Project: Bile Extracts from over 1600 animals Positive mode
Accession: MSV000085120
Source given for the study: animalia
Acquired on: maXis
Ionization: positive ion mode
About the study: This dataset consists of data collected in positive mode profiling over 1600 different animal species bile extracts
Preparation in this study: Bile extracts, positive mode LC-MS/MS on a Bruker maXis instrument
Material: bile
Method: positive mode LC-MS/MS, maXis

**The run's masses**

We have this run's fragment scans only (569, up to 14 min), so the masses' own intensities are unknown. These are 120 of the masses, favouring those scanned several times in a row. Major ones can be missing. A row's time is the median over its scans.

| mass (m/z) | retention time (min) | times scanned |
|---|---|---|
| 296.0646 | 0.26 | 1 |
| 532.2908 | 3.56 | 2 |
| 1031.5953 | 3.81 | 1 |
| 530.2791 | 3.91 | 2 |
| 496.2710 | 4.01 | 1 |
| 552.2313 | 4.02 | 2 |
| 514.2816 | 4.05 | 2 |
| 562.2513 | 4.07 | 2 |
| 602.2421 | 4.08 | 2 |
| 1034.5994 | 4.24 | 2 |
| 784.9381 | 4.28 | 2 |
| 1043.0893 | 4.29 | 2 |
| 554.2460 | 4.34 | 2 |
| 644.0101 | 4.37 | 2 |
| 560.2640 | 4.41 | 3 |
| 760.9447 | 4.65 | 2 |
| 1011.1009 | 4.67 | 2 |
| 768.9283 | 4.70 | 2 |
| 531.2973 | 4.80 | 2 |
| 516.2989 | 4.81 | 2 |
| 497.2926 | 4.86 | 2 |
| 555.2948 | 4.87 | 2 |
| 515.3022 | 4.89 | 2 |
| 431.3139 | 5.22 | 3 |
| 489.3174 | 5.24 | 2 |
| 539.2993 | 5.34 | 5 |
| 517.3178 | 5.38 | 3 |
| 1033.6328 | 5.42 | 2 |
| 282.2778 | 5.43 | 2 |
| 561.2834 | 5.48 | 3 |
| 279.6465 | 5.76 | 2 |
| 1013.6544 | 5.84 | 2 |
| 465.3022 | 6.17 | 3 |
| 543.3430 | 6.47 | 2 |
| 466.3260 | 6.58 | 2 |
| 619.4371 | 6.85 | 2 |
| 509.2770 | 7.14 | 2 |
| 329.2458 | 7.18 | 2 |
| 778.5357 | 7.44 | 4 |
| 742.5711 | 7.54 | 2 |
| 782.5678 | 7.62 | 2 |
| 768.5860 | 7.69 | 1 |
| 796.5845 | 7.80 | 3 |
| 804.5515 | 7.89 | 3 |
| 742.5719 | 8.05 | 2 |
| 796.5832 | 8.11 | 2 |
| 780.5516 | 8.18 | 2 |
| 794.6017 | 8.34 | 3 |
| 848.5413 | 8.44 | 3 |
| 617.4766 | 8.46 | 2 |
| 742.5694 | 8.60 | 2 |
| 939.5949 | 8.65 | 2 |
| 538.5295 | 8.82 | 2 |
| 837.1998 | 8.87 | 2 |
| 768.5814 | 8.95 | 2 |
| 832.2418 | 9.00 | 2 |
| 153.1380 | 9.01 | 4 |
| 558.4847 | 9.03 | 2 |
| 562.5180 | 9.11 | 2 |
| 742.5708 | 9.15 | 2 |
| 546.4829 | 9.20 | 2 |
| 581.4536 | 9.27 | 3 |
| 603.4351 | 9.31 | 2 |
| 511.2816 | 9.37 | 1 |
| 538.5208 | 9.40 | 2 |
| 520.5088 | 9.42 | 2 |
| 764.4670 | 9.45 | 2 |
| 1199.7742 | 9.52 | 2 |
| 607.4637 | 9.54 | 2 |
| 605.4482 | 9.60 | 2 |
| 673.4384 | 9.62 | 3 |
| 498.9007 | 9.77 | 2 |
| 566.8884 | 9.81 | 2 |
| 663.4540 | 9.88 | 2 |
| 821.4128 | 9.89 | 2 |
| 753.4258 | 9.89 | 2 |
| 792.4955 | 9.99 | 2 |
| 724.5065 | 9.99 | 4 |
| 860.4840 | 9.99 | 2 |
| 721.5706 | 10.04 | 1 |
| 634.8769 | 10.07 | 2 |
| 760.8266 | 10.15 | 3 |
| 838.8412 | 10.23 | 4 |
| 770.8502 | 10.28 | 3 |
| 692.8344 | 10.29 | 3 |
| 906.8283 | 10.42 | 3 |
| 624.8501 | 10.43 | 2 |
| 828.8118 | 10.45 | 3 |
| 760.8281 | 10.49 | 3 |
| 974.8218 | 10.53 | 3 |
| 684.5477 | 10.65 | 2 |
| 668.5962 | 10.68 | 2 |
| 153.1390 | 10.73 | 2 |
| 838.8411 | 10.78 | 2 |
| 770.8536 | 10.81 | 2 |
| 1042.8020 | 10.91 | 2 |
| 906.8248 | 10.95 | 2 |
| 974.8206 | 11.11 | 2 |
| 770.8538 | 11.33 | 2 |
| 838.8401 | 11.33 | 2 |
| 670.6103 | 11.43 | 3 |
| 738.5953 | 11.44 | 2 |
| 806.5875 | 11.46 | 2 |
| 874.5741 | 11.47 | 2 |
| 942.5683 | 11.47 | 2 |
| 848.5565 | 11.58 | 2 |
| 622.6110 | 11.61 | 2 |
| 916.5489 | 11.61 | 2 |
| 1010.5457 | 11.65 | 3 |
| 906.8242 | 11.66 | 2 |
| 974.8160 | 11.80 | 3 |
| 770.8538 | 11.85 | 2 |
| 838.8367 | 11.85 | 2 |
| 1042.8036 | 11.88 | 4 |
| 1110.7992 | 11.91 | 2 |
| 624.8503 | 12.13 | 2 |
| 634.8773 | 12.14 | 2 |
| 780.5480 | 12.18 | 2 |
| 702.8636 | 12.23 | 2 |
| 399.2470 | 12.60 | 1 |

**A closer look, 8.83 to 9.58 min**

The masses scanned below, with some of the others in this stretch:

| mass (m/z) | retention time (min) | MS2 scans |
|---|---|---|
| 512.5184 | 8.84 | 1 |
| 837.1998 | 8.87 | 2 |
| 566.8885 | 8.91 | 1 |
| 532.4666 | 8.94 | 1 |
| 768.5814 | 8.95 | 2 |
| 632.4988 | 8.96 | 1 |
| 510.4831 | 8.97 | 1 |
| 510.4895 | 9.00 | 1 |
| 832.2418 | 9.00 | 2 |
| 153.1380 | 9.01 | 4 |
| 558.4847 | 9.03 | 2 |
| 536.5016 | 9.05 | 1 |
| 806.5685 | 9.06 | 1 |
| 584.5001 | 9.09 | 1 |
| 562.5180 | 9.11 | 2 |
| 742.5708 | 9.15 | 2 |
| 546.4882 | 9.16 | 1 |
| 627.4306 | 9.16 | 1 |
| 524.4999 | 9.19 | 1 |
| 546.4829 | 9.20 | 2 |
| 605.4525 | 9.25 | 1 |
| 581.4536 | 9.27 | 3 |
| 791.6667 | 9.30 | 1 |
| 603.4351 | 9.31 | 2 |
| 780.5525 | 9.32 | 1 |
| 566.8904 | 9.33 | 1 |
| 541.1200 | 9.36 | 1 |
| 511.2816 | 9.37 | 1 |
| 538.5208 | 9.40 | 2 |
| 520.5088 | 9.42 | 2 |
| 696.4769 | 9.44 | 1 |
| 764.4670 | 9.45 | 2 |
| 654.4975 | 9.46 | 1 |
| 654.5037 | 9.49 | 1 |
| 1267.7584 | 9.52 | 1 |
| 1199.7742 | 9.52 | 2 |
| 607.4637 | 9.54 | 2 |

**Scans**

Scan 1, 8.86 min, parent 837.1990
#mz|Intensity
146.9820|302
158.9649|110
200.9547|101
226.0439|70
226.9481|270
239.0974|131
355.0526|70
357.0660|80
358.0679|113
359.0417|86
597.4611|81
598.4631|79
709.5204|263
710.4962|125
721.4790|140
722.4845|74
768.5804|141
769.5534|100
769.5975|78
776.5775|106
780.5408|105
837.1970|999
Likely siloxane background ion. This scan alone may not settle the call.

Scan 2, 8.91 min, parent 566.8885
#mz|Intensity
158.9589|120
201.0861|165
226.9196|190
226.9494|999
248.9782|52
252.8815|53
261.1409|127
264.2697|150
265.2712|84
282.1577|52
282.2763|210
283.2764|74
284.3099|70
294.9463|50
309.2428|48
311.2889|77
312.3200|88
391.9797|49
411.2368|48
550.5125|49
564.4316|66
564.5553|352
Likely salt cluster ion. This scan alone may not settle the call.

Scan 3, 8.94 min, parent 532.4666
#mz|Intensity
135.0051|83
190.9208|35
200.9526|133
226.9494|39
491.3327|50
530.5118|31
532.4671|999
Ion formula probably C34H62NO3+. This scan alone may not settle the call.

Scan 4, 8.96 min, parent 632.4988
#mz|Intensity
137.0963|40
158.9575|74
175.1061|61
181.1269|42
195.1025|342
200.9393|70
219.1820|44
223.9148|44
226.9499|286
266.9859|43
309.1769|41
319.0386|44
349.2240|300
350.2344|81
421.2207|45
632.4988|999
Ion formula probably C39H67O6+. The selected precursor is its M+1 isotope peak.

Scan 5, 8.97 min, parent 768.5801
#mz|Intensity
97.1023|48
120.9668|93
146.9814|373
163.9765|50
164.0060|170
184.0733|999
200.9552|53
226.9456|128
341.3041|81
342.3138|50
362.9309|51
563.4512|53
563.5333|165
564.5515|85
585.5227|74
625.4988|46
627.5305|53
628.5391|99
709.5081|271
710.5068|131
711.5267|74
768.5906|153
Ion formula probably C44H83NO7P+. This scan alone may not settle the call.
Annotated peaks:
  97.1023 C7H13+
  120.9668 C2H2O4P+
  184.0733 C5H15NO4P+
  341.3041 C21H41O3+
  342.3138 C24H40N+
  564.5515 C40H70N+
  628.5391 C37H75NO4P+
  710.5068 C40H73NO7P+ (C4H10 lost)
  711.5267 C41H76O7P+ (C3H7N lost)
  768.5906 precursor

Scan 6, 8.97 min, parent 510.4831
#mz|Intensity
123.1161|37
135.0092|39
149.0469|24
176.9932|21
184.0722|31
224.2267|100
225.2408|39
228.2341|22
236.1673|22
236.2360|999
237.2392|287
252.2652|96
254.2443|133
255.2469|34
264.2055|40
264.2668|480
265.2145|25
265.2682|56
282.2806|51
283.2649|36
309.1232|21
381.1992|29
A weak lead: Cer 32:1;O2, C32H63NO3, [M+H]+.
Annotated peaks:
  236.2360 C16H30N+
  264.2668 C18H34N+
  282.2806 C18H36NO+

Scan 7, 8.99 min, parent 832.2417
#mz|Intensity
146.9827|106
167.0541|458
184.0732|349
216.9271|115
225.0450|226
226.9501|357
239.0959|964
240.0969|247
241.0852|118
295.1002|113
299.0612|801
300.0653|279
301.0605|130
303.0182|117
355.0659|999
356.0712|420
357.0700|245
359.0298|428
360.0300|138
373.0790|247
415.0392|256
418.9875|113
Likely siloxane background ion.

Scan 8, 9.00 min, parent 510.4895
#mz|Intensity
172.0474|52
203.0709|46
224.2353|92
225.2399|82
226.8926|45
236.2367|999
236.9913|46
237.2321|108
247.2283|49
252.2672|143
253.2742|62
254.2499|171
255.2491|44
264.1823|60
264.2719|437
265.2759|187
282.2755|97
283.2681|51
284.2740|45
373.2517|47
Fragments are those of a ceramide. Mass fits Cer 32:1;O2, C32H63NO3, as [M+H]+.
Annotated peaks:
  224.2353 C15H30N+
  236.2367 C16H30N+
  247.2283 C14H31O3+
  252.2672 C17H34N+
  254.2499 C16H32NO+

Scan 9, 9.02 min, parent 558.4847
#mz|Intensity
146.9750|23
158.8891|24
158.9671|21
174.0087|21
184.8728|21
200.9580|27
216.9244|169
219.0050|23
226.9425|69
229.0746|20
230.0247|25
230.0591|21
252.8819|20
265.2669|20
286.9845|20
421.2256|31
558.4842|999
Ion formula probably C36H64NO3+. This scan alone may not settle the call.

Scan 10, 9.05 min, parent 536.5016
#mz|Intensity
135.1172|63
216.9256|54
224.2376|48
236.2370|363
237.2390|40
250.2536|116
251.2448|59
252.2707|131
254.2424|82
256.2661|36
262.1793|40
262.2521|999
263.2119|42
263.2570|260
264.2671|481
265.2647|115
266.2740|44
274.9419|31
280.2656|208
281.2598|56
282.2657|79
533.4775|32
Ion formula probably C34H66NO3+. Another ion of the same compound would help confirm this.
Annotated peaks:
  135.1172 C10H15+
  224.2376 C15H30N+
  236.2370 C16H30N+
  250.2536 C17H32N+
  252.2707 C17H34N+
  262.2521 C18H32N+
  264.2671 C18H34N+
  280.2656 C18H34NO+

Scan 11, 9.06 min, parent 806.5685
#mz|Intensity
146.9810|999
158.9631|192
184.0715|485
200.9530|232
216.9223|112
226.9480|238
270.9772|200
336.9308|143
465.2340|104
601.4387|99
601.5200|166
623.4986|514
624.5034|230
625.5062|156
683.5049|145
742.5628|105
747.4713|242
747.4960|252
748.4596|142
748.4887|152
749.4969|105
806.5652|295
Ion formula probably C46H81NO8P+.

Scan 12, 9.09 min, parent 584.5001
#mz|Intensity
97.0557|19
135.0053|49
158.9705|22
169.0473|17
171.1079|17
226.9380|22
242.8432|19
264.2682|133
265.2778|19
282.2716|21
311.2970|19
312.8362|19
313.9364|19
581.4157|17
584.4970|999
Ion formula probably C38H66NO3+. This scan alone may not settle the call.

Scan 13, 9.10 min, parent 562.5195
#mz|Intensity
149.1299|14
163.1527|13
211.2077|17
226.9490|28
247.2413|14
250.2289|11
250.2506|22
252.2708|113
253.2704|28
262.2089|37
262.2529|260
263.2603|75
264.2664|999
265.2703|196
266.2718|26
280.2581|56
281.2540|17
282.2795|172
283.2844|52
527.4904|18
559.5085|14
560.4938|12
Lipid: Cer 18:1;O2/18:2 (C36H67NO3, [M+H]+).
Annotated peaks:
  252.2708 C17H34N+
  262.2529 C18H32N+
  264.2664 C18H34N+
  282.2795 C18H36NO+

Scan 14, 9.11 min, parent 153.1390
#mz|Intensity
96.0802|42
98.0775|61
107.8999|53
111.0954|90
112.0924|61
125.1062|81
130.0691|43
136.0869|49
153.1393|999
The ion is C9H17N2+.

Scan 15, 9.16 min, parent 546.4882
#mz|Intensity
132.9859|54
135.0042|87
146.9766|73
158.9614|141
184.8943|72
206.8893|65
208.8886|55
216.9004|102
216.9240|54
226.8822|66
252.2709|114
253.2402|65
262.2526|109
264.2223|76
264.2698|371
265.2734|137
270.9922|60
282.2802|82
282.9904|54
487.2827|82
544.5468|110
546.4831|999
Ion formula probably C35H64NO3+. This scan alone may not settle the call.

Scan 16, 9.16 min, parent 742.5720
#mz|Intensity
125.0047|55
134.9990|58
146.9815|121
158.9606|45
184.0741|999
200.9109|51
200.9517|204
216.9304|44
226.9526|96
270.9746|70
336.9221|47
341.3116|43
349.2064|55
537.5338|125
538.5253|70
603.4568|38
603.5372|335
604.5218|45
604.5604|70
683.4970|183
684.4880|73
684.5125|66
Probably PC O-34:3, C42H80NO7P, as [M+H]+.
Annotated peaks:
  537.5338 C39H69+
  603.5372 C39H71O4+
  683.4970 C39H72O7P+ (C3H9N lost)
  684.4880 C38H71NO7P+ (C4H10 lost)

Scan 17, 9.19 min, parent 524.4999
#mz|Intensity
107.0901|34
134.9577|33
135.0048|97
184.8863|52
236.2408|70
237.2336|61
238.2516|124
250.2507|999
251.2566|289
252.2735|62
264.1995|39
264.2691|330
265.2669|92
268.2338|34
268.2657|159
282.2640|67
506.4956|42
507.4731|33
C33H66NO3+; most likely C33H65NO3 as [M+H]+. No structure assigned. Class: Sphingolipids.
Annotated peaks:
  238.2516 C16H32N+
  250.2507 C17H32N+
  264.2691 C18H34N+
  268.2657 C17H34NO+
  506.4956 C33H64NO2+ (H2O lost)

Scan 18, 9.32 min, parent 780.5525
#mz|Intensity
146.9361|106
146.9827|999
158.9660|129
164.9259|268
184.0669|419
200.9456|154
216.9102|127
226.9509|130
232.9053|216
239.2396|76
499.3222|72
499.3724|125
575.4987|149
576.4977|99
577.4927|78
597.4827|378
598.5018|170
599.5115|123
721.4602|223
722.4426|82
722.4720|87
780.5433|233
C44H79NO8P+; most likely C44H78NO8P as [M+H]+. No structure assigned. Class: Glycerophospholipids. This scan alone may not settle the call.
Annotated peaks:
  146.9827 C4H4O4P+
  239.2396 C16H31O+
  576.4977 C36H66NO4+
  722.4720 C40H69NO8P+ (C4H10 lost)

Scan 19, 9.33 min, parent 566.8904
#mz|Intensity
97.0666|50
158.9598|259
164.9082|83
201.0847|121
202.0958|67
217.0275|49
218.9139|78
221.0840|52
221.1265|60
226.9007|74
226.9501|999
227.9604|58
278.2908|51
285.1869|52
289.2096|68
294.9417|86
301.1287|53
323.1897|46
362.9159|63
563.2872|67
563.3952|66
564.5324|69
Likely salt cluster ion. This scan alone may not settle the call.

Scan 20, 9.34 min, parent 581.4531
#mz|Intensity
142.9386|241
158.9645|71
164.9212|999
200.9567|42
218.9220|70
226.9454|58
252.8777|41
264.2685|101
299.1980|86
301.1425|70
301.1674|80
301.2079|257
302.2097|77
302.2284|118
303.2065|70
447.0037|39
The ion is C36H62NaO4+. This scan alone may not settle the call. Much of the strong signal is not assigned to this ion.

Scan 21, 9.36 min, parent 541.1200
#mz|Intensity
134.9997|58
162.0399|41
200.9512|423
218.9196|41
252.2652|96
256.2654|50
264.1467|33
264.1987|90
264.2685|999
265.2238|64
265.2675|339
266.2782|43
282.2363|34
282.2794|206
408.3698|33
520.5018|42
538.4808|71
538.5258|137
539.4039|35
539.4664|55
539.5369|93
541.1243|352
Likely siloxane background ion. This scan alone may not settle the call.

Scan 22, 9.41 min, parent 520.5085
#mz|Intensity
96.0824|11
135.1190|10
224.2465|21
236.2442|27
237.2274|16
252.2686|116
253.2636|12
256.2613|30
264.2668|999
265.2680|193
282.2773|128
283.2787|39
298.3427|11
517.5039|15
The fragments point to ceramide: Cer 18:1;O2/16:0, C34H67NO3, [M+H-H2O]+.
Annotated peaks:
  252.2686 C17H34N+
  264.2668 C18H34N+
  282.2773 C18H36NO+

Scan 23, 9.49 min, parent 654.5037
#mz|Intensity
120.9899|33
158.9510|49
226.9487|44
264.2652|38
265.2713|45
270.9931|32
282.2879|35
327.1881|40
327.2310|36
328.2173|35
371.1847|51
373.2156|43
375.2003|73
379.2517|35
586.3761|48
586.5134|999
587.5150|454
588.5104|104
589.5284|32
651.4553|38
Likely inorganic or metal-containing ion.

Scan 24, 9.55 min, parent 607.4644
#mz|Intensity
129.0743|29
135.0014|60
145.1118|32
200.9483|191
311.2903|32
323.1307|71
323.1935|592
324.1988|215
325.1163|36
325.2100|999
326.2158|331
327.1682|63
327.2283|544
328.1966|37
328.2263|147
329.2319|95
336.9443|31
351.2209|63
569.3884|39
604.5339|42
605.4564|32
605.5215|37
[M+Na]+ of C38H64O4; a weak lead is CCC=CCC=CCC=CCC=CCC=CCCCC(=O)OC(CCCCCCCCC)CCCCCCCC(=O)O or something close to it. This scan alone may not settle the call.
Structure candidates for C38H64O4 [M+Na]+, most likely first:
  CCC=CCC=CCC=CCC=CCC=CCCCC(=O)OC(CCCCCCCCC)CCCCCCCC(=O)O: 10%
  CCC=CCC=CCC=CCC=CCC=CCCCC(=O)OC(CCCCCC)CCCCCCCCCCC(=O)O: 6%
  CCC=CCC=CCC=CCC=CCC=CCCCC(=O)OC(CCCCCCCC)CCCCCCCCC(=O)O: 4%
  CCC=CCC=CCC=CCC=CCC=CCCCC(=O)OC(CCCCCCCCCC)CCCCCCC(=O)O: 4%
  CCC=CCC=CCC=CCC=CCC=CCCCC(=O)OC(CCCCCCCCCCC)CCCCCC(=O)O: 3%
  something else: 73%
Annotated peaks:
  325.2100 C20H30NaO2+

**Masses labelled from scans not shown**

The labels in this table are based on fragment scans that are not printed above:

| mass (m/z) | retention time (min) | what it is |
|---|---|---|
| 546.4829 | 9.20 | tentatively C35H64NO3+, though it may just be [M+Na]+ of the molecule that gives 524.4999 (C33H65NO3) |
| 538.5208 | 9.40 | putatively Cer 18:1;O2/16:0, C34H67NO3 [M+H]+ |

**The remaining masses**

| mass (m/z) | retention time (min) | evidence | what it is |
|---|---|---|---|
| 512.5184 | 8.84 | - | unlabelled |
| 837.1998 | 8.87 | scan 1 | probably a siloxane background ion |
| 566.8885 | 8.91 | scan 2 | probably a salt cluster ion |
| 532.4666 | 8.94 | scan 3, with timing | tentatively C34H62NO3+, though it may just be [M+Na]+ of the molecule that gives 510.4831 (tentatively Cer 32:1;O2) |
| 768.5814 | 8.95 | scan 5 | tentatively C44H83NO7P+ |
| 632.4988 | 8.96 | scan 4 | perhaps an isotope peak of C39H67O6+ |
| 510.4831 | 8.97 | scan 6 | tentatively Cer 32:1;O2, C32H63NO3 [M+H]+ |
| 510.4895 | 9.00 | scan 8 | Cer 32:1;O2, C32H63NO3 [M+H]+ |
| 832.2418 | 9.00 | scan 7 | probably a siloxane background ion |
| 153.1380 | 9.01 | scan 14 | probably C9H17N2+ |
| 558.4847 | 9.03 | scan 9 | tentatively C36H64NO3+ |
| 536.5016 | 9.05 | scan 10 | tentatively C34H66NO3+ |
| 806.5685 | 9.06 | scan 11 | tentatively C46H81NO8P+ |
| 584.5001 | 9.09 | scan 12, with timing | tentatively C38H66NO3+, though it may just be [M+Na]+ of the molecule that gives 562.5180 (Cer 18:1;O2/18:2) |
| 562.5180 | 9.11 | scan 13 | Cer 18:1;O2/18:2, C36H67NO3 [M+H]+ |
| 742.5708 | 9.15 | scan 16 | likely PC O-34:3, C42H80NO7P [M+H]+ |
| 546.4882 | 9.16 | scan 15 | tentatively C35H64NO3+ |
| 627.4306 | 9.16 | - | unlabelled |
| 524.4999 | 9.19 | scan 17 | probably C33H65NO3 [M+H]+ |
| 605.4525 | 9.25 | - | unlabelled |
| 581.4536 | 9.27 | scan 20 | probably C36H62NaO4+ (the spectrum may be mixed) |
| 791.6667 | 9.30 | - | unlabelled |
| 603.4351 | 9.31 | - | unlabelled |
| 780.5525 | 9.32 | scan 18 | probably C44H78NO8P [M+H]+ |
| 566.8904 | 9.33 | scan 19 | probably a salt cluster ion |
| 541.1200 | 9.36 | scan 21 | probably a siloxane background ion |
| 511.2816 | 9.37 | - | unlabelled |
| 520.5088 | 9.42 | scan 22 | Cer 18:1;O2/16:0, C34H67NO3 [M+H-H2O]+ |
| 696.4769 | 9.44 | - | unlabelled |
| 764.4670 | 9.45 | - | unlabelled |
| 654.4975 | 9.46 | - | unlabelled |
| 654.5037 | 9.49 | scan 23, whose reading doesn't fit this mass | unlabelled |
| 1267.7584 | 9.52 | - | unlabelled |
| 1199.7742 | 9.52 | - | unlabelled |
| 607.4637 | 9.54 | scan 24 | tentatively CCC=CCC=CCC=CCC=CCC=CCCCC(=O)OC(CCCCCCCCC)CCCCCCCC(=O)O or an isomer, C38H64O4 [M+Na]+ |